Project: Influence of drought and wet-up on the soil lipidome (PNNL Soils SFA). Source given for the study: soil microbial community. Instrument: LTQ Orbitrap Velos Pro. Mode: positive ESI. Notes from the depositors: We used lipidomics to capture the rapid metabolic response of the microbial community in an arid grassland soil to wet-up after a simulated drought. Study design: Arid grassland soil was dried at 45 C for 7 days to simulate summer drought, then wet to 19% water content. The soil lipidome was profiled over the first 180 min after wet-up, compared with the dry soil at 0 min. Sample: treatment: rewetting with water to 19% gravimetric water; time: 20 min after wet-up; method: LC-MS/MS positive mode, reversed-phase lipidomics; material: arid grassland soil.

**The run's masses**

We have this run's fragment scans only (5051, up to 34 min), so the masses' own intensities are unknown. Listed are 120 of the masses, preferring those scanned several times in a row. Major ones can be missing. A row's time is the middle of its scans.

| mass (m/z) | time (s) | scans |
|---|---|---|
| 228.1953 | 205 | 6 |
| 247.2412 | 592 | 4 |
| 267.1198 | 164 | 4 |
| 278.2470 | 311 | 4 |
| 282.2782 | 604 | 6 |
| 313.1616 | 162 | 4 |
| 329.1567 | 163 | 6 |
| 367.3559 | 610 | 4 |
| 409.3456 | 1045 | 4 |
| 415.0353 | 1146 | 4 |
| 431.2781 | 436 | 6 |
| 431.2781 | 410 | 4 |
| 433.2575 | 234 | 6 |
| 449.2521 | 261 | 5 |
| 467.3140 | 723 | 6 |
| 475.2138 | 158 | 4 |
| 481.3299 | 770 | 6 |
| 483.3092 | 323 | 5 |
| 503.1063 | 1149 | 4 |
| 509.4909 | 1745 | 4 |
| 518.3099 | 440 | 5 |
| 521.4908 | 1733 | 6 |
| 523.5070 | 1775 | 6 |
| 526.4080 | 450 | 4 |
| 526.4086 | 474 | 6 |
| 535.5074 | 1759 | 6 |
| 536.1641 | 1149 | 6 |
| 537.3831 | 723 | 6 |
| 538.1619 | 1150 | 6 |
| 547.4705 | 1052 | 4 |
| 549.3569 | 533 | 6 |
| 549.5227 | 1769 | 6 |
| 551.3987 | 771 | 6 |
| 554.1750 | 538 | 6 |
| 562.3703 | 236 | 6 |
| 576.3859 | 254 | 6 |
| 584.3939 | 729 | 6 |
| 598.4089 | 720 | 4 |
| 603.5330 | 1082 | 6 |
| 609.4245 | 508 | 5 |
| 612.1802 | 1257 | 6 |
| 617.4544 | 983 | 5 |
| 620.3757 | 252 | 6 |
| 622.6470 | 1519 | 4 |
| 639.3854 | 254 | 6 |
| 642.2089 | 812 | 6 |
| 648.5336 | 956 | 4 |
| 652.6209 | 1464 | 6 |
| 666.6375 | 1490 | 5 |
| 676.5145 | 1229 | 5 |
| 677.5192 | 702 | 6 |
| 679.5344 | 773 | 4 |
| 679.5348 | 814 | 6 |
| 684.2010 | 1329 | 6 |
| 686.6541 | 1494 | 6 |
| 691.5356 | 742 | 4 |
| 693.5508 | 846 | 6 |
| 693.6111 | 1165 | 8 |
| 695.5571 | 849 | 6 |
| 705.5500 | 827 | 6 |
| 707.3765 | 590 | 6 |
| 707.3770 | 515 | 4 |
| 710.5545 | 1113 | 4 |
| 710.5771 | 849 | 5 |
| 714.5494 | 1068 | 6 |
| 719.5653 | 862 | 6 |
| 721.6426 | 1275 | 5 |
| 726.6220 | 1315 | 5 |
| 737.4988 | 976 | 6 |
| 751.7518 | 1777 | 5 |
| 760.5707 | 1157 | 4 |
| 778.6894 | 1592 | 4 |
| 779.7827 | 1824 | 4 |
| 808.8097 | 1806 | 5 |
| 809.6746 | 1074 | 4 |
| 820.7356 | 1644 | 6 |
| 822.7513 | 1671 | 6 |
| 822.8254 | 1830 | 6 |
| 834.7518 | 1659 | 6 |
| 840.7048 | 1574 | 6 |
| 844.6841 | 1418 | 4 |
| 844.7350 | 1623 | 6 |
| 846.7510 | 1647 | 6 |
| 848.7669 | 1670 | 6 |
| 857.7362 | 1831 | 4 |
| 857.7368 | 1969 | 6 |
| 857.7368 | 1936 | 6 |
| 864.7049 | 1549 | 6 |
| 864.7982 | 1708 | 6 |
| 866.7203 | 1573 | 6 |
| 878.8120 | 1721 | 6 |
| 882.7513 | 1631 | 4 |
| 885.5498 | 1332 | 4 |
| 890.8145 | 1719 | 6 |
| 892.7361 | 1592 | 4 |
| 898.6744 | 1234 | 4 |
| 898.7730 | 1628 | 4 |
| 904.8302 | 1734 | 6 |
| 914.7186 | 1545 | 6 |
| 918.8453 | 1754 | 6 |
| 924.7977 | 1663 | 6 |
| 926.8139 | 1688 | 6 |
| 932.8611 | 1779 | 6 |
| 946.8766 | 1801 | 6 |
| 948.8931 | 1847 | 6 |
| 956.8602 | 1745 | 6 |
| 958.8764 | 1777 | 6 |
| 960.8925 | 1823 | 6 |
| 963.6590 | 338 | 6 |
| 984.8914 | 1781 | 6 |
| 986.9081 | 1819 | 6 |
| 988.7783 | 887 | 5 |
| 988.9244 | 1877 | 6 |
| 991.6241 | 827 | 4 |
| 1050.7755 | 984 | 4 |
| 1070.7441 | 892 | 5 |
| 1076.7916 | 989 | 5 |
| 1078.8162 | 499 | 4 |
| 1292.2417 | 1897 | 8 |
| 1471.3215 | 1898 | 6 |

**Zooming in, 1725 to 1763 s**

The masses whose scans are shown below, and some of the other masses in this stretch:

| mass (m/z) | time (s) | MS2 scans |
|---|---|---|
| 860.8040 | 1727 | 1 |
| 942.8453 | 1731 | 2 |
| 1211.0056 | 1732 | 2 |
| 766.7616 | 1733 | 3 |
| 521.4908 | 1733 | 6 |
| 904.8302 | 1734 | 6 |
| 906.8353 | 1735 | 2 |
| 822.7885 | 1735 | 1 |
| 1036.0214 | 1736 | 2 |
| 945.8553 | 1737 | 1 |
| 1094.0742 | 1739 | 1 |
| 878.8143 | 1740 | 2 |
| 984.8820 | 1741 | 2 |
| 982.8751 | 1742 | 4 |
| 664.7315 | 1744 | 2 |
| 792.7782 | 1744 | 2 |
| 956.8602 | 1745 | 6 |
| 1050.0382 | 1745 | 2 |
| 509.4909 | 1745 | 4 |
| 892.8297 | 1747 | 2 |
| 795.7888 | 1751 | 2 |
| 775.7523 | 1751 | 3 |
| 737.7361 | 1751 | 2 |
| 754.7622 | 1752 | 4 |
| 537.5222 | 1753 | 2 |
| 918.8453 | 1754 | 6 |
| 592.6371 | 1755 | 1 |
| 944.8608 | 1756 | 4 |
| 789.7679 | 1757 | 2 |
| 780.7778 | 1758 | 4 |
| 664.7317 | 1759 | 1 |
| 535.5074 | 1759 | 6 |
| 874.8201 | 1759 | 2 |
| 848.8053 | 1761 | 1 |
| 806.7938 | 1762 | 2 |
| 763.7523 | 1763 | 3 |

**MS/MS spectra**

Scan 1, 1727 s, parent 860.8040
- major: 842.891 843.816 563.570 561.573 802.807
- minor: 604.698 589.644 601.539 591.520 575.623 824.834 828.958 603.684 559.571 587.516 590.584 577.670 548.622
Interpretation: Best ion formula, uncertain: C55H106NO5+. Another ion of the same compound would help confirm this.

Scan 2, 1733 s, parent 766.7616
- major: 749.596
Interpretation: Best ion formula, uncertain: C49H100NO4+. A better scan would help confirm this. Much of the strong signal is not assigned to this ion.

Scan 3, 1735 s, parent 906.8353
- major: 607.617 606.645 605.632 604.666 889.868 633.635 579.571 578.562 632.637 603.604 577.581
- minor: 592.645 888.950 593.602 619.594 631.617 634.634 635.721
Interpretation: Best ion formula, uncertain: C57H110NO6+. What was isolated is the M+2 isotope of that ion.

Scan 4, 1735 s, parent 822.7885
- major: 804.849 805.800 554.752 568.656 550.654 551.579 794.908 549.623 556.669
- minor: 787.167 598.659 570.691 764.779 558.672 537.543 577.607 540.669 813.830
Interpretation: Best ion formula, uncertain: C52H104NO5+.

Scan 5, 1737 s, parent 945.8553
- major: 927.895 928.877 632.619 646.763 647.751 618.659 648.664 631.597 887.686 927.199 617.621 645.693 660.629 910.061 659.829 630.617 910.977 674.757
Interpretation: Best ion formula, uncertain: C59H113N2O6+. Another ion of the same compound would help confirm this.

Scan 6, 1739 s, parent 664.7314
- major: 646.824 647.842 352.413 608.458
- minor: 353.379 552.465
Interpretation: Reads as inorganic or metal-containing ion. A better scan would help confirm this. (p = 0.78)

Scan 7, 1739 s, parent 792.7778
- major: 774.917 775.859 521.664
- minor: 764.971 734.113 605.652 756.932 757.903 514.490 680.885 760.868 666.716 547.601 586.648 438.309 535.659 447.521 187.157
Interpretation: Best ion formula, uncertain: C51H102NO4+. A better scan would help confirm this.

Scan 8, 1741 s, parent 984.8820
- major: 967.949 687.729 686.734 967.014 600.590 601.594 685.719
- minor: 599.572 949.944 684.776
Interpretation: Best ion formula, uncertain: C63H116NO6+. What was isolated is the M+2 isotope of that ion.

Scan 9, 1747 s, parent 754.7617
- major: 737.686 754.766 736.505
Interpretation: Best ion formula, uncertain: C48H100NO4+. A better scan would help confirm this. Much of the strong signal is not assigned to this ion.

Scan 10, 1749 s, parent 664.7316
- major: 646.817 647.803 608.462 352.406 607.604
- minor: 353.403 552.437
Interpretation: Reads as inorganic or metal-containing ion. A better scan would help confirm this. (p = 0.78)

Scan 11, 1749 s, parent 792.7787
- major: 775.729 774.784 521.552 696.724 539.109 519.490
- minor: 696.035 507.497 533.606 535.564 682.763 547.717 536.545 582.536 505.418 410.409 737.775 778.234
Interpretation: Best ion formula, uncertain: C51H102NO4+. A better scan would help confirm this.

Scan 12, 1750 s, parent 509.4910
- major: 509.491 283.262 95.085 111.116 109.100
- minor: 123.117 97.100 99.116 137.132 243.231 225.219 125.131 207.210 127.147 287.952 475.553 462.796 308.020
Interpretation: Best ion formula, uncertain: C33H65O3+. May be an in-source fragment. (p = 0.66).
Annotated peaks: m/z 95.085 C7H11+; m/z 97.100 C7H13+; m/z 99.116 C7H15+; m/z 109.100 C8H13+; m/z 111.116 C8H15+; m/z 123.117 C9H15+; m/z 125.131 C9H17+; m/z 137.132 C10H17+; m/z 207.210 C15H27+; m/z 243.231 C15H31O2+; m/z 283.262 C18H35O2+; m/z 509.491 precursor

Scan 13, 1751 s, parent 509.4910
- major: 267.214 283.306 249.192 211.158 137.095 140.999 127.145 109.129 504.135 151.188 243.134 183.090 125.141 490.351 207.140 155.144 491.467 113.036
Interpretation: Best ion formula, uncertain: C33H65O3+. A better scan would help confirm this. Much of the strong signal is not assigned to this ion.

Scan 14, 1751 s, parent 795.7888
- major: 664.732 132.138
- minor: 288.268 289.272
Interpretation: Best ion formula, uncertain: C50H103N2O4+. Another ion of the same compound would help confirm this. (p = 0.61).
Annotated peaks: m/z 132.138 C7H18NO+; m/z 288.268 C20H34N+; m/z 289.272 C17H37O3+; m/z 664.732 C45H94NO+

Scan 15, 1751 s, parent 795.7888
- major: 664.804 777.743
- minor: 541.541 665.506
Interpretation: Best ion formula, uncertain: C50H103N2O4+. Another ion of the same compound would help confirm this. Much of the strong signal is not assigned to this ion.

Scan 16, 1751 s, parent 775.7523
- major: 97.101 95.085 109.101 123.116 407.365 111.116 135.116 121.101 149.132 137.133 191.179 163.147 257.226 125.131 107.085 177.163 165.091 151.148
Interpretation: Best ion formula, uncertain: C51H99O4+. Another ion of the same compound would help confirm this. (p = 0.50).
Annotated peaks: m/z 95.085 C7H11+; m/z 97.101 C7H13+; m/z 107.085 C8H11+; m/z 109.101 C8H13+; m/z 111.116 C8H15+; m/z 121.101 C9H13+; m/z 123.116 C9H15+; m/z 125.131 C9H17+; m/z 135.116 C10H15+; m/z 137.133 C10H17+; m/z 149.132 C11H17+; m/z 151.148 C11H19+; m/z 163.147 C12H19+; m/z 165.091 C10H13O2+; m/z 177.163 C13H21+; m/z 191.179 C14H23+; m/z 257.226 C19H29+; m/z 407.365 C30H47+

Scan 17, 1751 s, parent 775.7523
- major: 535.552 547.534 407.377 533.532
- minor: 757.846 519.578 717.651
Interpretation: Best ion formula, uncertain: C51H99O4+. Another ion of the same compound would help confirm this. Much of the strong signal is not assigned to this ion.

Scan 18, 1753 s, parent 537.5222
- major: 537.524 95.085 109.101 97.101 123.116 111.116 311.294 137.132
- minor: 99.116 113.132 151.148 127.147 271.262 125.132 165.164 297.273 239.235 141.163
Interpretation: Tentative formulas, best first: C35H69O3+, score 0.86. Top candidate: [M+H]+ of C35H68O3. If C35H69O3+: assigned product ions: 311.294 C20H39O2+, 271.262 C17H35O2+, 165.164 C12H21+, 151.148 C11H19+, 141.163 C10H21+, 137.132 C10H17+, 127.147 C9H19+, 125.132 C9H17+, 123.116 C9H15+, 113.132 C8H17+, 111.116 C8H15+, 109.101 C8H13+, 99.116 C7H15+, 97.101 C7H13+, 95.085 C7H11+. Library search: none.

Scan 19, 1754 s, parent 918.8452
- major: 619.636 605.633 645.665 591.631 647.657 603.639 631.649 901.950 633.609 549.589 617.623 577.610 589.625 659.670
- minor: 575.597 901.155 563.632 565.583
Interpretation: The ion is C58H112NO6+.

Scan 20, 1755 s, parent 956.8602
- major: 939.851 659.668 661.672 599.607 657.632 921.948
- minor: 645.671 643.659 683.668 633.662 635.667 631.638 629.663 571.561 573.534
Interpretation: Best ion formula, uncertain: C61H114NO6+.

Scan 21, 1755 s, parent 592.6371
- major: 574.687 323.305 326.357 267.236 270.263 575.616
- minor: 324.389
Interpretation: Best ion formula, uncertain: C40H82NO+. A better scan would help confirm this.

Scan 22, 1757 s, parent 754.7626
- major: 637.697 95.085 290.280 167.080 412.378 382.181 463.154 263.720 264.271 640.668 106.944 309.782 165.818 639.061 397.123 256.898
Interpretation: Best ion formula, uncertain: C48H100NO4+.

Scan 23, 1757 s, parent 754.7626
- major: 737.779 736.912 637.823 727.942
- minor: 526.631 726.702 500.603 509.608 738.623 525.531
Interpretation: Best ion formula, uncertain: C48H100NO4+. A better scan would help confirm this.

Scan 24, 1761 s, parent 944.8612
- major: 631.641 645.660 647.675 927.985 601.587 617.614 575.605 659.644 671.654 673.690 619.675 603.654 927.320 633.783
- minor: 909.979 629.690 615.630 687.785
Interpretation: Best ion formula, uncertain: C60H114NO6+.

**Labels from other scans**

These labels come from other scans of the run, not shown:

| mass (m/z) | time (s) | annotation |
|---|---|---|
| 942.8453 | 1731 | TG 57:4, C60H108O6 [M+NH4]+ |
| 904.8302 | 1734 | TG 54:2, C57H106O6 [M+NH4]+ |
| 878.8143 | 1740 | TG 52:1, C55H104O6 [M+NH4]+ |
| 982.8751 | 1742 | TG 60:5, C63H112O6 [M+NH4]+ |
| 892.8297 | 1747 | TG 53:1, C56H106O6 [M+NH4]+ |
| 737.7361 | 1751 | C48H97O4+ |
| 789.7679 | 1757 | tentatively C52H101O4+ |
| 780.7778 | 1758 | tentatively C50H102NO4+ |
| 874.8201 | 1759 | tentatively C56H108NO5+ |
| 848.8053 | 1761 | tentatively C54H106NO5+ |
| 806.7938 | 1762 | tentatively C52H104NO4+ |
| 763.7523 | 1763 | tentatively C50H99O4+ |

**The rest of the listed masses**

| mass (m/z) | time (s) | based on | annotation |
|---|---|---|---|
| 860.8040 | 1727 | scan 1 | tentatively C55H106NO5+ |
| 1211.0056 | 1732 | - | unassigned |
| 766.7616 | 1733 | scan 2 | tentatively C49H100NO4+ (the spectrum may be mixed) |
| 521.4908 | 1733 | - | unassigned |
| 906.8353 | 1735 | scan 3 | perhaps an isotope peak of C57H110NO6+ |
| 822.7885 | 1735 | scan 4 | tentatively C52H104NO5+ |
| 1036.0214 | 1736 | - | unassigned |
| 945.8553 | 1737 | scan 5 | tentatively C59H113N2O6+ |
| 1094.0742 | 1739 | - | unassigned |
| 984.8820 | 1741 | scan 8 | perhaps an isotope peak of C63H116NO6+ |
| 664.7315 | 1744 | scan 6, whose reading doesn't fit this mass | unassigned |
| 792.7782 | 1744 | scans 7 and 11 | tentatively C51H102NO4+ |
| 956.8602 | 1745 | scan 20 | tentatively C61H114NO6+ |
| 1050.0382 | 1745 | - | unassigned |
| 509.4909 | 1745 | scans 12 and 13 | tentatively C33H65O3+ |
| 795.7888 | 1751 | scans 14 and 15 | tentatively C50H103N2O4+ |
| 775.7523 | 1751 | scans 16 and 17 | tentatively C51H99O4+ |
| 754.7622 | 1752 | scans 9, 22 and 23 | tentatively C48H100NO4+ (the spectrum may be mixed) |
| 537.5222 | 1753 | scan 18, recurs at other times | unassigned (perhaps background, or a peak's tail) |
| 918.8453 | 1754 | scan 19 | probably C58H112NO6+ |
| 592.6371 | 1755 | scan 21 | tentatively C40H82NO+ |
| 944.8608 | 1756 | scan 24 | tentatively C60H114NO6+ |
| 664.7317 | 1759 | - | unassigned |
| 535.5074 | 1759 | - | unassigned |